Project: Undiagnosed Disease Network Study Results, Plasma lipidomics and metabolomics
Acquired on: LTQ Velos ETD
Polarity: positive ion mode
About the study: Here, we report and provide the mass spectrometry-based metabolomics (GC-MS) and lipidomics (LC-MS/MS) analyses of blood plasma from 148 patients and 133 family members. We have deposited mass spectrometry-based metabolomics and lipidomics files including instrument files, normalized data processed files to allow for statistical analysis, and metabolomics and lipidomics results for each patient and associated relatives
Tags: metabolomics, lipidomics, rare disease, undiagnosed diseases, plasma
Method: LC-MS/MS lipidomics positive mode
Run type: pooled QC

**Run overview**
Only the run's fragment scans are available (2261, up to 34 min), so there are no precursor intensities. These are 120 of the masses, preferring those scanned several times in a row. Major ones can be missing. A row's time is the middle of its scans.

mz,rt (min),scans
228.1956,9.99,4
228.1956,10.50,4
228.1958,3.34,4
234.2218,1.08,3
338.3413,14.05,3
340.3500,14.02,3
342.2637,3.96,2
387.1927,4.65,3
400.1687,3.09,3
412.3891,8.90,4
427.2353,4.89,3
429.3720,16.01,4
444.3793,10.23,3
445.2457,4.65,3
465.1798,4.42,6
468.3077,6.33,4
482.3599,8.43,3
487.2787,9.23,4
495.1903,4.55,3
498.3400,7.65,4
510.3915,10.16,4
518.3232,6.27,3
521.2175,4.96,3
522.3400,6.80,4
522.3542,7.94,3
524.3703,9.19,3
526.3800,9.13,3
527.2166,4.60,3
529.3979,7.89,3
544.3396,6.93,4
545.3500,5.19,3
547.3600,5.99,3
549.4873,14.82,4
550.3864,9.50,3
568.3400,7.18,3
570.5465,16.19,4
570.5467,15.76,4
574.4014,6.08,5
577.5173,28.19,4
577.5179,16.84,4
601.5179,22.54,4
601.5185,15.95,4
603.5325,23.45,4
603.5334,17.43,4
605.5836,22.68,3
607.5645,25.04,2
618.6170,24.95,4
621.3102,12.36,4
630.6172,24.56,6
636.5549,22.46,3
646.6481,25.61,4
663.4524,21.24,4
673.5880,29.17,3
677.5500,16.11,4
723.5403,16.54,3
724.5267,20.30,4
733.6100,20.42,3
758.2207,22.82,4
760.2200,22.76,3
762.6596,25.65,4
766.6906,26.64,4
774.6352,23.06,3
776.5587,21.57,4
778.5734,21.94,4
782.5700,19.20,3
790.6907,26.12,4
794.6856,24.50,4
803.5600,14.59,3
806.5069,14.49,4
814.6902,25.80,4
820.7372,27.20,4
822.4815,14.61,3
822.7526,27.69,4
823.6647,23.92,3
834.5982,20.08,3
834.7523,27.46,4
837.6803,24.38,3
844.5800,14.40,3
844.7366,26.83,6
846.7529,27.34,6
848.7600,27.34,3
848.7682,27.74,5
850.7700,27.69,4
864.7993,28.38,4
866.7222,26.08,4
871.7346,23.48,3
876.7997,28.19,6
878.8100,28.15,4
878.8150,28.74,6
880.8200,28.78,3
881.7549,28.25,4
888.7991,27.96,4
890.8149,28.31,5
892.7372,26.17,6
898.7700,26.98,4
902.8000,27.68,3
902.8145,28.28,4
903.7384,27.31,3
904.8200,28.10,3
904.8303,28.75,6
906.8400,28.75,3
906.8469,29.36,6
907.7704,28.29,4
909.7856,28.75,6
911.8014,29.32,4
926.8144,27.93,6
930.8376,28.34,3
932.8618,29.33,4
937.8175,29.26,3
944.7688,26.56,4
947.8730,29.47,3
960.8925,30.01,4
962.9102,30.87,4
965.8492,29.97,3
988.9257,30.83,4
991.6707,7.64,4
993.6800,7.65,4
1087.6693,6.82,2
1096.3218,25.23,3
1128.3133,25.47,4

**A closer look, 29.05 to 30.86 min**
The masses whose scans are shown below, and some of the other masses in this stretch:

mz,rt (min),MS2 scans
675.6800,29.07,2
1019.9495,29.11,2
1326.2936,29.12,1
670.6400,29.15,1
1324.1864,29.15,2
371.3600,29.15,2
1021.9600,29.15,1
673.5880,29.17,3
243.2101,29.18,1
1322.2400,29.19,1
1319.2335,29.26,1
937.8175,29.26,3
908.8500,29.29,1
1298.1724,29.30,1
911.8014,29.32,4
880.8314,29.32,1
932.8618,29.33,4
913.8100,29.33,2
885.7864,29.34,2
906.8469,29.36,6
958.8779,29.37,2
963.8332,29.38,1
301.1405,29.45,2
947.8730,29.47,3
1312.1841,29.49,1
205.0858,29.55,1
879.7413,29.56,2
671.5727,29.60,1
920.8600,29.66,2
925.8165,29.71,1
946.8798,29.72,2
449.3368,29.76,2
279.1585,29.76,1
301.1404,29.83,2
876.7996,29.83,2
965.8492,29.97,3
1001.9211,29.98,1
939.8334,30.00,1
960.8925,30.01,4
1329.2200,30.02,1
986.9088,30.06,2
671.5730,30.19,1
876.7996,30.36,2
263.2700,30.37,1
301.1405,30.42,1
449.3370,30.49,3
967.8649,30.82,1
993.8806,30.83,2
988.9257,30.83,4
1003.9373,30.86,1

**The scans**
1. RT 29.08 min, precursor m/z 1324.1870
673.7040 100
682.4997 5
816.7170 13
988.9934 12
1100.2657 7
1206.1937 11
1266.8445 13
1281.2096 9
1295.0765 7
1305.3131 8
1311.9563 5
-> Tentative composition C90H156NaO4+. Another ion of the same compound would help confirm this. Some main peaks are unassigned, so the spectrum may be mixed.

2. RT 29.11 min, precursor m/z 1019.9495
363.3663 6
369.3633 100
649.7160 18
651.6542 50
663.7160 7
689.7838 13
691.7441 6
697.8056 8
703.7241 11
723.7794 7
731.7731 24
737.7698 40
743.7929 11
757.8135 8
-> Tentative composition C72H123O2+. A better scan would help confirm this. Some main peaks are unassigned, so the spectrum may be mixed.

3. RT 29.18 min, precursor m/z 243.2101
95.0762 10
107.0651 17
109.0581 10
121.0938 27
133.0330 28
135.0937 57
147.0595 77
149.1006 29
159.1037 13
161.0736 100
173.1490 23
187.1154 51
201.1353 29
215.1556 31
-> Composition C18H27+; not identified further. A better scan would help confirm this. Some main peaks are unassigned, so the spectrum may be mixed.

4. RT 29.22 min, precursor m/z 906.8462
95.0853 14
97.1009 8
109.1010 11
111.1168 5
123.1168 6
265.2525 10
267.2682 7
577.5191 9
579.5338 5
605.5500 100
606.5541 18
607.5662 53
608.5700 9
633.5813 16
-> Level 3: TG 54:1 | C57H108O6 | [M+NH4]+.
Assigned peaks: m/z 633.5813 C41H77O4+; m/z 607.5662 C39H75O4+; m/z 605.5500 C39H73O4+; m/z 579.5338 C37H71O4+; m/z 577.5191 C37H69O4+; m/z 267.2682 C18H35O+; m/z 265.2525 C18H33O+; m/z 123.1168 C9H15+; m/z 111.1168 C8H15+; m/z 109.1010 C8H13+; m/z 97.1009 C7H13+; m/z 95.0853 C7H11+

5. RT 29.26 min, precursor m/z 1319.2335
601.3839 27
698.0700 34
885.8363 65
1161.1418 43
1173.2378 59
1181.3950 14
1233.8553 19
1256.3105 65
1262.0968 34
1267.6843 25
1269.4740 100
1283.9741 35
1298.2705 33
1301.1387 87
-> Tentative composition C90H160NO4+. Another ion of the same compound would help confirm this.

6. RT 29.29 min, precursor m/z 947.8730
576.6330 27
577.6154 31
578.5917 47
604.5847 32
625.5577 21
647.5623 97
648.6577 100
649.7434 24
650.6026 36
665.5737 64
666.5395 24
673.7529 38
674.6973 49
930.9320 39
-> Tentative composition C59H115N2O6+. A better scan would help confirm this.

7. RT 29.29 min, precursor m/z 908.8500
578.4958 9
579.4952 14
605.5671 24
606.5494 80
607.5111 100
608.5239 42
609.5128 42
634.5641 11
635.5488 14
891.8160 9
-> Tentative composition C57H112NO6+. The selected precursor is its M+2 isotope peak.

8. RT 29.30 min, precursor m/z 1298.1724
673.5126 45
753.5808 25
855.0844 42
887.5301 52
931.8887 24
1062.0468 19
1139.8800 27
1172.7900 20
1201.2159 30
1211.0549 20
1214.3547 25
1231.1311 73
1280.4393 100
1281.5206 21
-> Tentative composition C90H153O4+. Another ion of the same compound would help confirm this.

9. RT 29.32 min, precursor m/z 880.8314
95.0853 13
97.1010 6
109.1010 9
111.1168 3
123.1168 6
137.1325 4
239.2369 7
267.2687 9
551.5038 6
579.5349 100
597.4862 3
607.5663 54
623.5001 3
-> triacylglycerol; TG 52:0; C55H106O6; [M+NH4]+.
Assigned peaks: m/z 607.5663 C39H75O4+; m/z 579.5349 C37H71O4+; m/z 551.5038 C35H67O4+; m/z 267.2687 C18H35O+; m/z 239.2369 C16H31O+; m/z 123.1168 C9H15+; m/z 109.1010 C8H13+; m/z 97.1010 C7H13+; m/z 95.0853 C7H11+

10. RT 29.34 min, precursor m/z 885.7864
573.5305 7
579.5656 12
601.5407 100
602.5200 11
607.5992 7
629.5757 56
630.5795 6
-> Elutes with scan 9, and together they fit one molecule, C55H106O6, as [M+NH4]+ there and [M+Na]+ here. That would make the ion C55H106NaO6+.
Assigned peaks: m/z 601.5407 C36H73O6+

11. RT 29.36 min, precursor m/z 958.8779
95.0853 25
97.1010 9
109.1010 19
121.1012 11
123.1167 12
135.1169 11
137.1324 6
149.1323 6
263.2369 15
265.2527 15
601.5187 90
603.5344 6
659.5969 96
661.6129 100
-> triacylglycerol; TG 58:3; C61H112O6; [M+NH4]+.
Assigned peaks: m/z 661.6129 C43H81O4+; m/z 659.5969 C43H79O4+; m/z 603.5344 C39H71O4+; m/z 601.5187 C39H69O4+; m/z 265.2527 C18H33O+; m/z 263.2369 C18H31O+; m/z 149.1323 C11H17+; m/z 137.1324 C10H17+; m/z 135.1169 C10H15+; m/z 123.1167 C9H15+; m/z 121.1012 C9H13+; m/z 109.1010 C8H13+; m/z 97.1010 C7H13+; m/z 95.0853 C7H11+

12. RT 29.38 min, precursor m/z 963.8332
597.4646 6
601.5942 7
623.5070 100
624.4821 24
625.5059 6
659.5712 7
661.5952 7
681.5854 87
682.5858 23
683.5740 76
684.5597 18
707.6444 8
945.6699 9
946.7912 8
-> Elutes with scan 11, and the two masses fit one molecule, C61H112O6, as [M+NH4]+ there and [M+Na]+ here. That would make the ion C61H112NaO6+.

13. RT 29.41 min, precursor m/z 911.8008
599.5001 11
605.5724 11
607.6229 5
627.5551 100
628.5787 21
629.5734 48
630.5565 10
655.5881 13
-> Appears at about the same time as scan 4, and together they fit one molecule, C57H108O6, as [M+NH4]+ there and [M+Na]+ here. The ion is then C57H108NaO6+.
Assigned peaks: m/z 655.5881 C40H79O6+; m/z 629.5734 C38H77O6+; m/z 628.5787 C42H76O3+•; m/z 627.5551 C38H75O6+; m/z 599.5001 C37H68NaO4+

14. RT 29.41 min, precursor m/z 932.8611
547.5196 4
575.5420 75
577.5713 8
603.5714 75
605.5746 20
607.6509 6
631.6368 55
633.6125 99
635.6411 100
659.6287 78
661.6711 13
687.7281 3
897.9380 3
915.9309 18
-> Tentative composition C59H114NO6+.

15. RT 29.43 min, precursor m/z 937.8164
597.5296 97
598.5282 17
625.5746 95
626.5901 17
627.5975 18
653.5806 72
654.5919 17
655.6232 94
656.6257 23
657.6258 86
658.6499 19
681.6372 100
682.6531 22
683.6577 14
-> Composition C59H110NaO6+; not identified further. A better scan would help confirm this.

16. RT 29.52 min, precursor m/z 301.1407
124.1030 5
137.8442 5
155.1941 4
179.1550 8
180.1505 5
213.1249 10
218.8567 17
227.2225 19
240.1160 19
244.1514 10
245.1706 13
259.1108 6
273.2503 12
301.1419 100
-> Tentative composition C16H22NaO4+. A better scan would help confirm this.

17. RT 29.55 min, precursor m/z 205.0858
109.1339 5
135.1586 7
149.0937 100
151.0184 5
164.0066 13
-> Tentative composition C12H13O3+. A better scan would help confirm this. Some main peaks are unassigned, so the spectrum may be mixed.

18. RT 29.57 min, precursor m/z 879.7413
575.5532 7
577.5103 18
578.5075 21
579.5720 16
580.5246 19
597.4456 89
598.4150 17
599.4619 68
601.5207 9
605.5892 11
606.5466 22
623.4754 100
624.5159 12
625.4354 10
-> Tentative composition C57H99O6+. A better scan would help confirm this.

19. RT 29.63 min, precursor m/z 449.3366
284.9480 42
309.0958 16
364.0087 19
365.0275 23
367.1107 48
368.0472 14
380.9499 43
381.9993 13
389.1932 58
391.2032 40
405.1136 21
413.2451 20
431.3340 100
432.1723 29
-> Tentative composition C26H45N2O4+. A better scan would help confirm this. Some main peaks are unassigned, so the spectrum may be mixed.

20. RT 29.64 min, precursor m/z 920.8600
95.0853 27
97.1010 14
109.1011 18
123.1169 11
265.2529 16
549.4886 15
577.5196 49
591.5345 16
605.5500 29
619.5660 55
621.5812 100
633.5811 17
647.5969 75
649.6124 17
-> Level 3: TG 55:1 | C58H110O6 | [M+NH4]+.
Assigned peaks: m/z 649.6124 C42H81O4+; m/z 647.5969 C42H79O4+; m/z 633.5811 C41H77O4+; m/z 621.5812 C40H77O4+; m/z 619.5660 C40H75O4+; m/z 605.5500 C39H73O4+; m/z 591.5345 C38H71O4+; m/z 577.5196 C37H69O4+; m/z 549.4886 C35H65O4+; m/z 265.2529 C18H33O+; m/z 123.1169 C9H15+; m/z 109.1011 C8H13+; m/z 97.1010 C7H13+; m/z 95.0853 C7H11+

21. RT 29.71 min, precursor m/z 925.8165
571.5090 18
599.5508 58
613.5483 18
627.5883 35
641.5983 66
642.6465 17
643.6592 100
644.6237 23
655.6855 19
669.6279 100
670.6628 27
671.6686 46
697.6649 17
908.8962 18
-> Comes out with scan 20, and the two masses fit one molecule, C58H110O6, as [M+NH4]+ there and [M+Na]+ here. From this scan alone: Tentative composition C60H109O6+. A better scan would help confirm this.

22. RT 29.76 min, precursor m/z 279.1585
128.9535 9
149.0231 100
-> Likely formula C16H22O4 ([M+H]+, ion C16H23O4+). A better scan would help confirm this. (p = 0.73).
Possible structures for C16H22O4 [M+H]+ (probability): Dibutyl phthalate, CCCCOC(=O)c1ccccc1C(=O)OCCCC, p=0.25; Octyl hydrogen phthalate, CCCCCCCCOC(=O)c1ccccc1C(=O)O, p=0.04; Diisobutyl phthalate, CC(C)COC(=O)c1ccccc1C(=O)OCC(C)C, p=0.04; MEHP, CCCCC(CC)COC(=O)c1ccccc1C(=O)O, p=0.03; other, p=0.64
Assigned peaks: m/z 149.0231 C8H5O3+

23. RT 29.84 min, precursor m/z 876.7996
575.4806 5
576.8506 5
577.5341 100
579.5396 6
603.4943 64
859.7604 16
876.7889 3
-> Composition C55H106NO6+; not identified further. A better scan would help confirm this. Some main peaks are unassigned, so the spectrum may be mixed.

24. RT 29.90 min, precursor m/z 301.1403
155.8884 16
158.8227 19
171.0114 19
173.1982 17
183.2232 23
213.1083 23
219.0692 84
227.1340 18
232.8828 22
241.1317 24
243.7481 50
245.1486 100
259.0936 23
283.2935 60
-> Tentative composition C16H22NaO4+. A better scan would help confirm this. Some main peaks are unassigned, so the spectrum may be mixed.

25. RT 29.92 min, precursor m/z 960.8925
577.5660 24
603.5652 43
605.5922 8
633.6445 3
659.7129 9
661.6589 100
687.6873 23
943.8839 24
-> Tentative composition C61H118NO6+. A better scan would help confirm this.

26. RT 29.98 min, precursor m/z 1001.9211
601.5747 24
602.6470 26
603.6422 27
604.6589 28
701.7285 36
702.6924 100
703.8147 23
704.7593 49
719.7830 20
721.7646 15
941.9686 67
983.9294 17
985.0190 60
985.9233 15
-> Tentative composition C63H121N2O6+. Another ion of the same compound would help confirm this.

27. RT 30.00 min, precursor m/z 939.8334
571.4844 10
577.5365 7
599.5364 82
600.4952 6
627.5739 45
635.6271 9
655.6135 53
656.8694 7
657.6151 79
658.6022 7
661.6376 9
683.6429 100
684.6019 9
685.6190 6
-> Tentative composition C61H111O6+. A better scan would help confirm this.

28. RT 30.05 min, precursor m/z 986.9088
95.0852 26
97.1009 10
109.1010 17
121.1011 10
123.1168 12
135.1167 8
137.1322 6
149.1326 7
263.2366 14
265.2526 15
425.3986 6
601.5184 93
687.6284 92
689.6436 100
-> Lipid: TG 60:3 (C63H116O6, [M+NH4]+). Sum composition; the individual chains are not resolved.
Assigned peaks: m/z 689.6436 C45H85O4+; m/z 687.6284 C45H83O4+; m/z 601.5184 C39H69O4+; m/z 425.3986 C27H53O3+; m/z 265.2526 C18H33O+; m/z 263.2366 C18H31O+; m/z 149.1326 C11H17+; m/z 137.1322 C10H17+; m/z 135.1167 C10H15+; m/z 123.1168 C9H15+; m/z 121.1011 C9H13+; m/z 109.1010 C8H13+; m/z 97.1009 C7H13+; m/z 95.0852 C7H11+

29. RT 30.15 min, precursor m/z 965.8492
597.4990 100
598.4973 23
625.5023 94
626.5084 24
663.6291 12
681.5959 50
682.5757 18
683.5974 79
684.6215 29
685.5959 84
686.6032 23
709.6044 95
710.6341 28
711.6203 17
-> Tentative composition C63H113O6+. A better scan would help confirm this.

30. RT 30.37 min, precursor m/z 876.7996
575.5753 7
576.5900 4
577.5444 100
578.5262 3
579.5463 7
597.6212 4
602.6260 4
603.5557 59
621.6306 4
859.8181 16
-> Tentative composition C55H106NO6+. (p = 0.55).
Assigned peaks: m/z 603.5557 C36H75O6+; m/z 575.5753 C39H75O2+

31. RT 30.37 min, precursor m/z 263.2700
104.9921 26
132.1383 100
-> Tentative composition C14H35N2O2+. A better scan would help confirm this. (p = 0.59).
Assigned peaks: m/z 132.1383 C7H18NO+

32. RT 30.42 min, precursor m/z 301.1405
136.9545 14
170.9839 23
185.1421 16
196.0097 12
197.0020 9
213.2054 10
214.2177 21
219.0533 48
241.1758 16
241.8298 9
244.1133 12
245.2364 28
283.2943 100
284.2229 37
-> Tentative composition C16H22NaO4+. A better scan would help confirm this. Some main peaks are unassigned, so the spectrum may be mixed.

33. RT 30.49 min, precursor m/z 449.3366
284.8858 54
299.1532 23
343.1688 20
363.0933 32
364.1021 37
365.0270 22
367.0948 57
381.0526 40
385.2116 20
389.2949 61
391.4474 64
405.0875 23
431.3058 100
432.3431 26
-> Tentative composition C26H45N2O4+. A better scan would help confirm this. Some main peaks are unassigned, so the spectrum may be mixed.

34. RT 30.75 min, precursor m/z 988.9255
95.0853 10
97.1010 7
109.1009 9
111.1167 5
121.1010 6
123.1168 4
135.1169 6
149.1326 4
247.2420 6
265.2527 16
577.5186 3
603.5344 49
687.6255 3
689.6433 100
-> triacylglycerol; TG 60:2; C63H118O6; [M+NH4]+.
Assigned peaks: m/z 689.6433 C45H85O4+; m/z 603.5344 C39H71O4+; m/z 265.2527 C18H33O+; m/z 247.2420 C18H31+; m/z 135.1169 C10H15+; m/z 123.1168 C9H15+; m/z 121.1010 C9H13+; m/z 111.1167 C8H15+; m/z 109.1009 C8H13+; m/z 97.1010 C7H13+; m/z 95.0853 C7H11+

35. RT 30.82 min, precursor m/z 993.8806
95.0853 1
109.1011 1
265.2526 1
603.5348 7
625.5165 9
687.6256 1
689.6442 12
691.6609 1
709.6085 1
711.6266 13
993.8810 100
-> Appears at about the same time as scan 34, and the two masses fit one molecule, C63H118O6, as [M+NH4]+ there and [M+Na]+ here. So this ion is probably C63H118NaO6+.
Assigned peaks: m/z 993.8810 C63H118NaO6+ precursor; m/z 709.6085 C45H82NaO4+; m/z 691.6609 C45H87O4+; m/z 689.6442 C45H85O4+; m/z 625.5165 C39H70NaO4+; m/z 603.5348 C39H71O4+; m/z 265.2526 C18H33O+; m/z 109.1011 C8H13+; m/z 95.0853 C7H11+

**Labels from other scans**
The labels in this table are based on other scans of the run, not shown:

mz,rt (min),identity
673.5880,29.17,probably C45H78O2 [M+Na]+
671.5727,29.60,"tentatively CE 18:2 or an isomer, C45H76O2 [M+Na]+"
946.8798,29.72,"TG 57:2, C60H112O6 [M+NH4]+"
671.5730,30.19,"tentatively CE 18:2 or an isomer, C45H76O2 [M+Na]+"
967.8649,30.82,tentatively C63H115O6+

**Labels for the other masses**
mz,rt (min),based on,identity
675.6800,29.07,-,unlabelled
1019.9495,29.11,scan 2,tentatively C72H123O2+ (the spectrum may be mixed)
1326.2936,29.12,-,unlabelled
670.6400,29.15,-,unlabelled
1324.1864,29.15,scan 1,tentatively C90H156NaO4+ (the spectrum may be mixed)
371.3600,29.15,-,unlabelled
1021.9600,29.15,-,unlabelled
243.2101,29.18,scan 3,probably C18H27+ (the spectrum may be mixed)
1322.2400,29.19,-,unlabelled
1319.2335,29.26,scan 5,tentatively C90H160NO4+
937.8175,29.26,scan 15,probably C59H110NaO6+
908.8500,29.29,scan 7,perhaps an isotope peak of C57H112NO6+
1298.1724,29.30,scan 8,tentatively C90H153O4+
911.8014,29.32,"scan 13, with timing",probably [M+Na]+ of the molecule that gives 906.8469 (TG 54:1)
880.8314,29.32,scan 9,"TG 52:0, C55H106O6 [M+NH4]+"
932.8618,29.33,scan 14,tentatively C59H114NO6+
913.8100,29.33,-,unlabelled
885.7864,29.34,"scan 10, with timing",probably [M+Na]+ of the molecule that gives 880.8314 (TG 52:0)
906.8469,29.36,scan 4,"TG 54:1, C57H108O6 [M+NH4]+"
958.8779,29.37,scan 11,"TG 58:3, C61H112O6 [M+NH4]+"
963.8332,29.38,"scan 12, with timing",probably [M+Na]+ of the molecule that gives 958.8779 (TG 58:3)
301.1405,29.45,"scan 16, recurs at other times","tentatively C16H22NaO4+ (perhaps background, or a peak's tail)"
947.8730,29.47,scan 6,tentatively C59H115N2O6+
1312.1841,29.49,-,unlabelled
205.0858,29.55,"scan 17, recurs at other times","tentatively C12H13O3+ (the spectrum may be mixed) (perhaps background, or a peak's tail)"
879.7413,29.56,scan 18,tentatively C57H99O6+
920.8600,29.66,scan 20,"TG 55:1, C58H110O6 [M+NH4]+"
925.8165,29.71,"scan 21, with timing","tentatively C60H109O6+, though it may just be [M+Na]+ of the molecule that gives 920.8600 (TG 55:1)"
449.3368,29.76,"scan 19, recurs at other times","tentatively C26H45N2O4+ (the spectrum may be mixed) (perhaps background, or a peak's tail)"
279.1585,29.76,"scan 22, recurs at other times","probably C16H22O4 [M+H]+ (perhaps background, or a peak's tail)"
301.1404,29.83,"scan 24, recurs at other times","tentatively C16H22NaO4+ (the spectrum may be mixed) (perhaps background, or a peak's tail)"
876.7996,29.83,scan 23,probably C55H106NO6+ (the spectrum may be mixed)
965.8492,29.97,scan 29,tentatively C63H113O6+
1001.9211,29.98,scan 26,tentatively C63H121N2O6+
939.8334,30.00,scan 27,tentatively C61H111O6+
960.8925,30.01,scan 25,tentatively C61H118NO6+
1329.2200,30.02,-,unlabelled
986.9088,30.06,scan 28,"TG 60:3, C63H116O6 [M+NH4]+"
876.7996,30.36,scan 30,tentatively C55H106NO6+
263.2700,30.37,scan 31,tentatively C14H35N2O2+
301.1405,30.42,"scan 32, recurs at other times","tentatively C16H22NaO4+ (the spectrum may be mixed) (perhaps background, or a peak's tail)"
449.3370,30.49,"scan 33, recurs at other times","tentatively C26H45N2O4+ (the spectrum may be mixed) (perhaps background, or a peak's tail)"
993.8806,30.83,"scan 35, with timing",probably [M+Na]+ of the molecule that gives 988.9257 (TG 60:2)
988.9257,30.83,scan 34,"TG 60:2, C63H118O6 [M+NH4]+"
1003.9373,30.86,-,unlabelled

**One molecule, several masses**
- At 29.32 min, 2 masses probably come from one molecule, TG 52:0 (C55H106O6): 880.8314 [M+NH4]+ and 885.7864 [M+Na]+.
- At 29.36 min, 2 masses probably come from one molecule, TG 54:1 (C57H108O6): 906.8469 [M+NH4]+ and 911.8014 [M+Na]+.
- At 29.37 min, 2 masses probably come from one molecule, TG 58:3 (C61H112O6): 958.8779 [M+NH4]+ and 963.8332 [M+Na]+.
- At 30.83 min, 2 masses probably come from one molecule, TG 60:2 (C63H118O6): 988.9257 [M+NH4]+ and 993.8806 [M+Na]+.